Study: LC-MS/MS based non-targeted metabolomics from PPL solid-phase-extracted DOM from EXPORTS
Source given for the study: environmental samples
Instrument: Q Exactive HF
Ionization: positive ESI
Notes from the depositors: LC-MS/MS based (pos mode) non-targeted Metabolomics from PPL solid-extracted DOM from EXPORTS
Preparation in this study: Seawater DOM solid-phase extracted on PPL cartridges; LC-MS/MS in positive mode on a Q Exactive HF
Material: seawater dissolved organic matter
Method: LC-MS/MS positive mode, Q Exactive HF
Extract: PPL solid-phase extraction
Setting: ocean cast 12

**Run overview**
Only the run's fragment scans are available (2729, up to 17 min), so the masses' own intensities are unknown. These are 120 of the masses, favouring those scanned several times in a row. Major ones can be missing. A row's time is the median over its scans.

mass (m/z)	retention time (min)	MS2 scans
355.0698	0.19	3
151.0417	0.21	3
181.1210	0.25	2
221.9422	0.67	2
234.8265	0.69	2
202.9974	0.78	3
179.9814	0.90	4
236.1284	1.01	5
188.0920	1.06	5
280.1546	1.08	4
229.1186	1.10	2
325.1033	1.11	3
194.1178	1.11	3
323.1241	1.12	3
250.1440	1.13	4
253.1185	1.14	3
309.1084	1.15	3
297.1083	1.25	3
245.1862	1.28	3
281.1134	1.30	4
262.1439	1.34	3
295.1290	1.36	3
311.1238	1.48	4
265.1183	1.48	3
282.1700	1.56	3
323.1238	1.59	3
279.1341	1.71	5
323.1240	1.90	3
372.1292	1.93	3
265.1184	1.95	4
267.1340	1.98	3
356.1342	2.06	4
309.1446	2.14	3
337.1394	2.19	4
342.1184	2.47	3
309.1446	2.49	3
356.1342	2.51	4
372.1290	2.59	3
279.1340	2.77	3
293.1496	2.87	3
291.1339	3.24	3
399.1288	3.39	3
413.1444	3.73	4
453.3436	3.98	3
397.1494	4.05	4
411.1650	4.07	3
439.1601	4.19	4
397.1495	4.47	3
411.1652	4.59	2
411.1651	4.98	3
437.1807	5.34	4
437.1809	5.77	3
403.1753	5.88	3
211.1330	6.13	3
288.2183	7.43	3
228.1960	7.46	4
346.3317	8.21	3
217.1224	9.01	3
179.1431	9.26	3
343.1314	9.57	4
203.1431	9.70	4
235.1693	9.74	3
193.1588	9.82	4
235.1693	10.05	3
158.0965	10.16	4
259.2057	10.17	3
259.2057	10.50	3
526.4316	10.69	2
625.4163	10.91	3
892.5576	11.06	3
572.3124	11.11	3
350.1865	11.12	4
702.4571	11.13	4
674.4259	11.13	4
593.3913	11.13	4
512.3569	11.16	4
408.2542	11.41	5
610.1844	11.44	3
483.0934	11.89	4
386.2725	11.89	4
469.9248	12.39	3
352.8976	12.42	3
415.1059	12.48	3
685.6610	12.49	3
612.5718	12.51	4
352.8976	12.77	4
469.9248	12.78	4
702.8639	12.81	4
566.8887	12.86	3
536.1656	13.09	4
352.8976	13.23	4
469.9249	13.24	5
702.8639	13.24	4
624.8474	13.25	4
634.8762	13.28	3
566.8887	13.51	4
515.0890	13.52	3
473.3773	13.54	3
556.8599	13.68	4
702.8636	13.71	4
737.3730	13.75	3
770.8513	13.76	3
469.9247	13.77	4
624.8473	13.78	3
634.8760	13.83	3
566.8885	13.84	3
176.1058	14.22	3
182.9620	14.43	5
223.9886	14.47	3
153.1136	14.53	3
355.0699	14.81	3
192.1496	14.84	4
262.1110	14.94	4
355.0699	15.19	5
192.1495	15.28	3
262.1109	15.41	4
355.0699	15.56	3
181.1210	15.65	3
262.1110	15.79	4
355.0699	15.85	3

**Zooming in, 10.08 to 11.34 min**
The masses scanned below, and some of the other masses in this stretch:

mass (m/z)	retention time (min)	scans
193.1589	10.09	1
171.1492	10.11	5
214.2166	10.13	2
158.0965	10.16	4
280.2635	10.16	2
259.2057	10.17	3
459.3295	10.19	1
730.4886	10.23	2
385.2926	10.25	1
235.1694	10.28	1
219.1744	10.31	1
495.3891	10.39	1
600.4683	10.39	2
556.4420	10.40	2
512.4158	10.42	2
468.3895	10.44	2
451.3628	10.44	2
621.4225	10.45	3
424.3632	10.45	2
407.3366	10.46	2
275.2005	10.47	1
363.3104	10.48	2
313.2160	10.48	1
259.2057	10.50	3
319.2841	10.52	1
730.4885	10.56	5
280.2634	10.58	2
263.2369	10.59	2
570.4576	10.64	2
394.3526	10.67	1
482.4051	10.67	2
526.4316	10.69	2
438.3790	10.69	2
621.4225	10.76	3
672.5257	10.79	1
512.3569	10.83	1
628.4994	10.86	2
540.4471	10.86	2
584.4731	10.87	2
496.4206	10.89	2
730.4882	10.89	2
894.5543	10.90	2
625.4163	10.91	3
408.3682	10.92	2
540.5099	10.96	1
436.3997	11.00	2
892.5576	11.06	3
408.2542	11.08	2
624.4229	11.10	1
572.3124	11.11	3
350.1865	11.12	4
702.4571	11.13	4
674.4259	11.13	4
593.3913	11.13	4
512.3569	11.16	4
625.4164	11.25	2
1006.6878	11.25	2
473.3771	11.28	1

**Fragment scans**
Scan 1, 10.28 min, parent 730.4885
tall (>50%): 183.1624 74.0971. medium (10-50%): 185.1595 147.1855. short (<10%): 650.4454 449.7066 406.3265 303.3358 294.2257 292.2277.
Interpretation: Tentative formulas, best first: C42H68NO9+, score 0.60. Top candidate: [M+H]+ of C42H67NO9. Under C42H68NO9+: peaks explained: 292.2277 C18H30NO2+, 74.0971 C4H12N+.

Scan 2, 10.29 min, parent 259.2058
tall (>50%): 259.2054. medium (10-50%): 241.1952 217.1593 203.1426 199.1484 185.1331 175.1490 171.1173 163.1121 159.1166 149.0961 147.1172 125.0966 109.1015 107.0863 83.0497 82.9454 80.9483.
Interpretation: Neutral losses: H2O to 241.1952, C3H6 to 217.1593. Assigned ions: 241.1952 C18H25+, 163.1121 C11H15O+, 149.0961 C10H13O+, 83.0497 C5H7O+. The ion is C18H27O+.

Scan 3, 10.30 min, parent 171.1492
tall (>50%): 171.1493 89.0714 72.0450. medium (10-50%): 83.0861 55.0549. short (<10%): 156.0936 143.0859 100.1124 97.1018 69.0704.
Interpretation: Fragment formulas: 89.0714 C3H9N2O+, 83.0861 C6H11+, 72.0450 C3H6NO+, 55.0549 C4H7+. C9H19N2O+; most likely C9H18N2O as [M+H]+. No structure assigned.
Chance of each structure for C9H18N2O [M+H]+: 14% 3-Cyclohexyl-1,1-dimethylurea, CN(C)C(=O)NC1CCCCC1; 86% other

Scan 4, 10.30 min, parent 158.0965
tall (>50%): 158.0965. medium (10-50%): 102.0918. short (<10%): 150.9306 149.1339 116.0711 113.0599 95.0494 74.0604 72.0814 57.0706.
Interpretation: No confident match or formula.

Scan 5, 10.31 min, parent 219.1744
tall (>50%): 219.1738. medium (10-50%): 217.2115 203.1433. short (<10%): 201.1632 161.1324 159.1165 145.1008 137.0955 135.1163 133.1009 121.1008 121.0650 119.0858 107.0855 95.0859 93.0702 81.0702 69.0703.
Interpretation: Assigned ions: 203.1433 C14H19O+, 107.0855 C8H11+. C15H23O+; most likely C15H22O as [M+H]+. No structure assigned.
Chance of each structure for C15H22O [M+H]+: 6% C=C1CC2(C)CCCC23C(C)C(=O)CC13C; 5% 2,2,7,7-tetramethyltricyclo[6.2.1.01,6]undec-5-en-9-one, CC1(C)C2=CCCC(C)(C)C23CC(=O)C1C3; 3% 4,4,8-trimethyltricyclo[6.3.1.01,6]dodec-5-en-2-one, CC1(C)C=C2CC3(C)CCCC2(C3)C(=O)C1; 86% other

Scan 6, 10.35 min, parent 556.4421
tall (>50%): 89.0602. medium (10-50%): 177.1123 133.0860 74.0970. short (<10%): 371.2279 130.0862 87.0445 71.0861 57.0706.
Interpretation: Assigned product ions: 177.1123 C8H17O4+, 133.0860 C6H13O3+, 89.0602 C4H9O2+, 87.0445 C4H7O2+. [M+NH4]+ of C28H58O9; probably Octaethylene glycol monododecyl ether, CCCCCCCCCCCCOCCOCCOCCOCCOCCOCCOCCOCCO or a near isomer.

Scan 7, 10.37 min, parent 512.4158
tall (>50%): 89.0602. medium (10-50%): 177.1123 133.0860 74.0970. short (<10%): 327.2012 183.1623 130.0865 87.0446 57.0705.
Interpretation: Peaks explained: 133.0860 C6H13O3+, 89.0602 C4H9O2+. Tentatively Dodecylheptaglycol, CCCCCCCCCCCCOCCOCCOCCOCCOCCOCCOCCO or a related isomer (C26H54O8, [M+NH4]+).

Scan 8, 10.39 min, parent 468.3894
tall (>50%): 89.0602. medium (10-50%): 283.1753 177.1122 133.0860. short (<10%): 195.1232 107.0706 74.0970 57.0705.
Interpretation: C24H54NO7+; most likely C24H50O7 as [M+NH4]+. No structure assigned.
Chance of each structure for C24H50O7 [M+NH4]+: 38% Hexaethylene glycol monododecyl ether, CCCCCCCCCCCCOCCOCCOCCOCCOCCOCCO; 5% CCCCCCCCCCC(C)OCCOCCOCCOCCOCCOCCO (in silico); 57% other

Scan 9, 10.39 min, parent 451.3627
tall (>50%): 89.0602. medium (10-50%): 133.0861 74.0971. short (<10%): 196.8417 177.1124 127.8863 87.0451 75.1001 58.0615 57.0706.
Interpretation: Appears at about the same time as scan 8, and the two masses fit one molecule, C24H50O7, as [M+NH4]+ there and [M+H]+ here. Tentatively Hexaethylene glycol monododecyl ether, CCCCCCCCCCCCOCCOCCOCCOCCOCCOCCO or a related isomer (C24H50O7, [M+H]+).

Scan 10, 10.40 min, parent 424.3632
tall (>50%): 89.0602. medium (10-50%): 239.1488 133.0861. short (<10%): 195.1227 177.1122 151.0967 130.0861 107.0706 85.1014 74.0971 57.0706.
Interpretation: [M+NH4]+ of C22H46O6; probably Laureth-5, CCCCCCCCCCCCOCCOCCOCCOCCOCCO or a near isomer.
Chance of each structure for C22H46O6 [M+NH4]+: 48% Laureth-5, CCCCCCCCCCCCOCCOCCOCCOCCOCCO; 17% CCCCCCCCCCC(C)OCCOCCOCCOCCOCCO; 9% CCCCCCCCCC(CC)OCCOCCOCCOCCOCCO; 4% CCCCCCCC(CCCC)OCCOCCOCCOCCOCCO; 22% other

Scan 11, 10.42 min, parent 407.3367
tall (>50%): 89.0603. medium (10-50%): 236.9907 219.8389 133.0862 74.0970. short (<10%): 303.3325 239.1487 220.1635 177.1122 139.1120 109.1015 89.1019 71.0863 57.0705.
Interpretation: Elutes with scan 10, and together they fit one molecule, C22H46O6, as [M+NH4]+ there and [M+H]+ here. Fragment formulas: 139.1120 C9H15O+, 71.0863 C5H11+, 57.0705 C4H9+. [M+H]+ of C22H46O6; probably Laureth-5, CCCCCCCCCCCCOCCOCCOCCOCCOCCO or a near isomer.

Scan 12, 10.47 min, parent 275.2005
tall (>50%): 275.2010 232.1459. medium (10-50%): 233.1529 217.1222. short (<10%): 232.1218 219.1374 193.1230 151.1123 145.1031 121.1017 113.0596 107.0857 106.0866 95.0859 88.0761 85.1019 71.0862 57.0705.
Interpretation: Peaks explained: 217.1222 C14H17O2+, 193.1230 C12H17O2+, 71.0862 C5H11+, 57.0705 C4H9+. Tentative composition C18H27O2+.

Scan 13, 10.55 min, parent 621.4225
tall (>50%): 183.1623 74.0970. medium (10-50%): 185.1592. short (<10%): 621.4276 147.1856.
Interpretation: Fragments with one fitting formula: 74.0970 C4H12N+. Tentative formulas, best first: C33H57N4O7+, score 0.11.

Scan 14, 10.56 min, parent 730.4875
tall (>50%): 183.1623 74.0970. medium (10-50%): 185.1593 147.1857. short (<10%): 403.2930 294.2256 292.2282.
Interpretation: Fragments with one fitting formula: 74.0970 C4H12N+. Tentative formulas, best first: C42H68NO9+, score 0.12.

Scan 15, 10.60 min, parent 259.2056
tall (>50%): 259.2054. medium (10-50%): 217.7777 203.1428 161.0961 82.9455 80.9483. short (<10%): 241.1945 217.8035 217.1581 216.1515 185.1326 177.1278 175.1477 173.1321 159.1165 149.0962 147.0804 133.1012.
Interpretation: Neutral losses: C4H8 to 203.1428. The ion is C18H27O+. This scan alone may not settle the call.

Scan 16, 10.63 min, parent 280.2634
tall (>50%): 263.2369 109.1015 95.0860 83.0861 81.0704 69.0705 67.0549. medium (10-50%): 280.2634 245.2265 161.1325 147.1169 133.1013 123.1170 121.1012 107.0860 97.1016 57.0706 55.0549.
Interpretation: Neutral losses: NH3 to 263.2369, H2O + NH3 to 245.2265. Peaks explained: 109.1015 C8H13+, 95.0860 C7H11+, 83.0861 C6H11+, 81.0704 C6H9+, 69.0705 C5H9+, 67.0549 C5H7+. A weak lead: FA 18:2 amide, C18H33NO, [M+H]+.

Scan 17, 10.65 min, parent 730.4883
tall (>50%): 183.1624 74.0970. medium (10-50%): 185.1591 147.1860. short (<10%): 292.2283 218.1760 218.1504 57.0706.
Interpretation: Fragments with one fitting formula: 74.0970 C4H12N+. Tentative formulas, best first: C42H68NO9+, score 0.37.

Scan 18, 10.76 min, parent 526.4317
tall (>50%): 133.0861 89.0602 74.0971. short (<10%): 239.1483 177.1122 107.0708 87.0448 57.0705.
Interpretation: Tentative composition C27H60NO8+. Class: Organooxygen compounds.

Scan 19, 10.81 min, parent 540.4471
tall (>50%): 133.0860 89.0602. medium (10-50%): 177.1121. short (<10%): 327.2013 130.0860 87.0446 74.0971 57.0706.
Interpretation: Tentatively CCCCCCCCCCCCCCOCCOCCOCCOCCOCCOCCOCCO or a related isomer (C28H58O8, [M+NH4]+).

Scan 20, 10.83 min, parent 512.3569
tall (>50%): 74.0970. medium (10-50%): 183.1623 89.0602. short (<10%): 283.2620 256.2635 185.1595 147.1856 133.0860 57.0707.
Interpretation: Fragments with one fitting formula: 133.0860 C6H13O3+, 89.0602 C4H9O2+, 74.0970 C4H12N+. Tentative formulas, best first: C28H50NO7+, score 0.15.

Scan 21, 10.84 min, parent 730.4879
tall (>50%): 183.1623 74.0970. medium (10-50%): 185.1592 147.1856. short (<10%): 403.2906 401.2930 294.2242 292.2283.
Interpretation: Fragments with one fitting formula: 74.0970 C4H12N+. Tentative formulas, best first: C42H68NO9+, score 0.14.

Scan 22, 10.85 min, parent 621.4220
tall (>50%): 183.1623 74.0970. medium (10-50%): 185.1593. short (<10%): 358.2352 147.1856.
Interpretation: Fragments with one fitting formula: 74.0970 C4H12N+. Tentative formulas, best first: C33H57N4O7+, score 0.11.

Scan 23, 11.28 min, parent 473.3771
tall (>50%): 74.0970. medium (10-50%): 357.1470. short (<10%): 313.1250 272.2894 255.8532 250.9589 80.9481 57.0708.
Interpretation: Fragments with one fitting formula: 74.0970 C4H12N+. Tentative formulas, best first: C26H53N2O3S+, score 0.13.

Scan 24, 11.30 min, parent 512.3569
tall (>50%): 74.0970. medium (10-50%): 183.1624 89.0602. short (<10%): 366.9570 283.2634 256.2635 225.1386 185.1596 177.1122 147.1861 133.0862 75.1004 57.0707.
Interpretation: Fragments with one fitting formula: 133.0862 C6H13O3+, 89.0602 C4H9O2+, 74.0970 C4H12N+. Tentative formulas, best first: C28H50NO7+, score 0.11.

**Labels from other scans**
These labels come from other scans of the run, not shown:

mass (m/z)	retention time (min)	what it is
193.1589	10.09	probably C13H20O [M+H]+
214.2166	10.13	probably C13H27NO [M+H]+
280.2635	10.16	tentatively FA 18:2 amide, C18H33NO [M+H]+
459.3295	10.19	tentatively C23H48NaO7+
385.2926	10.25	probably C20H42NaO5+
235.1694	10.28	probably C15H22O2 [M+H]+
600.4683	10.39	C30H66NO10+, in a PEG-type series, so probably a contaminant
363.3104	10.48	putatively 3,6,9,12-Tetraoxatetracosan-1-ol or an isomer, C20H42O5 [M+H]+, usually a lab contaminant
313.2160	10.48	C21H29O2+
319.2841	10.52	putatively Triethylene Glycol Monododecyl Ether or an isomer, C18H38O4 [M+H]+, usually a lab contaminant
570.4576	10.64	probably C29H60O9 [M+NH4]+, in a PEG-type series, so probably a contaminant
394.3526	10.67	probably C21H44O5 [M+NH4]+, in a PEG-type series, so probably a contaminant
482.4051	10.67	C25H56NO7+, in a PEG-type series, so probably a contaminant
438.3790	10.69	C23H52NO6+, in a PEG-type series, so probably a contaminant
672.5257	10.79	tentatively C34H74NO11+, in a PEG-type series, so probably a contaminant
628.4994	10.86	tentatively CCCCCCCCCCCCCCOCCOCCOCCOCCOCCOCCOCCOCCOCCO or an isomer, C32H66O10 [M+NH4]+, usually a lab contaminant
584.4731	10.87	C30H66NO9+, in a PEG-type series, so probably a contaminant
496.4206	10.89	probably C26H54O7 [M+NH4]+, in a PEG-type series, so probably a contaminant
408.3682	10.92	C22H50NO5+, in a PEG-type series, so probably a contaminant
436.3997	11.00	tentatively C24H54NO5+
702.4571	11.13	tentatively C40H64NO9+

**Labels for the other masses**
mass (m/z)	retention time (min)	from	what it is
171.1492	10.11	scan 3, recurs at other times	probably C9H18N2O [M+H]+ (perhaps background, or a peak's tail)
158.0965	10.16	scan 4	unlabelled
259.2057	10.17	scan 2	C18H27O+
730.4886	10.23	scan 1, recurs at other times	unlabelled (perhaps background, or a peak's tail)
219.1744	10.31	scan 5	probably C15H22O [M+H]+
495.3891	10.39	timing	probably [M+H]+ of the molecule that gives 512.4158 (tentatively Dodecylheptaglycol or an isomer), usually a lab contaminant
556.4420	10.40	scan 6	likely Octaethylene glycol monododecyl ether or an isomer, C28H58O9 [M+NH4]+, usually a lab contaminant
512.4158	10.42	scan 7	tentatively Dodecylheptaglycol or an isomer, C26H54O8 [M+NH4]+, usually a lab contaminant
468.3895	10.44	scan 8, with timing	probably [M+NH4]+ of the molecule that gives 451.3628 (tentatively Hexaethylene glycol monododecyl ether or an isomer), usually a lab contaminant
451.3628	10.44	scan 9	tentatively Hexaethylene glycol monododecyl ether or an isomer, C24H50O7 [M+H]+, usually a lab contaminant
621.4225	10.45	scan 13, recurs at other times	unlabelled (perhaps background, or a peak's tail)
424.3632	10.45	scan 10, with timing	probably [M+NH4]+ of the molecule that gives 407.3366 (likely Laureth-5 or an isomer), usually a lab contaminant
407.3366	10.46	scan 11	likely Laureth-5 or an isomer, C22H46O6 [M+H]+, usually a lab contaminant
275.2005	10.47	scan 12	tentatively C18H27O2+
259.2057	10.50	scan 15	probably C18H27O+
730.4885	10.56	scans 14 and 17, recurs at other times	unlabelled (perhaps background, or a peak's tail)
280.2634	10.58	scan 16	tentatively FA 18:2 amide, C18H33NO [M+H]+
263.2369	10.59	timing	probably [M+H-NH3]+ of the molecule that gives 280.2634 (tentatively FA 18:2 amide)
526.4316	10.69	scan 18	tentatively C27H60NO8+, in a PEG-type series, so probably a contaminant
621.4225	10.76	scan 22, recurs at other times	unlabelled (perhaps background, or a peak's tail)
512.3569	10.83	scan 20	unlabelled
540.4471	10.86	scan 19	tentatively CCCCCCCCCCCCCCOCCOCCOCCOCCOCCOCCOCCO or an isomer, C28H58O8 [M+NH4]+, usually a lab contaminant
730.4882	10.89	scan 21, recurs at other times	unlabelled (perhaps background, or a peak's tail)
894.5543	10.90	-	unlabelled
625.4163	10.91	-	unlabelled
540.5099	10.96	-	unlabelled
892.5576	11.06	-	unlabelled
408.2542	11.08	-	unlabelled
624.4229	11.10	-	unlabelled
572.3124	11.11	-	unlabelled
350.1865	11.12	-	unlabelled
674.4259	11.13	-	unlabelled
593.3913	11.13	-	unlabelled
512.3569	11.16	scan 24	unlabelled
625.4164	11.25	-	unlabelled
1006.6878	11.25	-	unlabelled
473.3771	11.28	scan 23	unlabelled

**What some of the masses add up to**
- At 10.42 min, 2 masses probably come from one molecule, tentatively Dodecylheptaglycol or an isomer (C26H54O8), usually a lab contaminant: 512.4158 [M+NH4]+ and 495.3891 [M+H]+.
- At 10.44 min, 2 masses probably come from one molecule, tentatively Hexaethylene glycol monododecyl ether or an isomer (C24H50O7), usually a lab contaminant: 451.3628 [M+H]+ and 468.3895 [M+NH4]+.
- At 10.46 min, 2 masses probably come from one molecule, likely Laureth-5 or an isomer (C22H46O6), usually a lab contaminant: 407.3366 [M+H]+ and 424.3632 [M+NH4]+.
- At 10.58 min, 2 masses probably come from one molecule, tentatively FA 18:2 amide (C18H33NO): 280.2634 [M+H]+ and 263.2369 [M+H-NH3]+.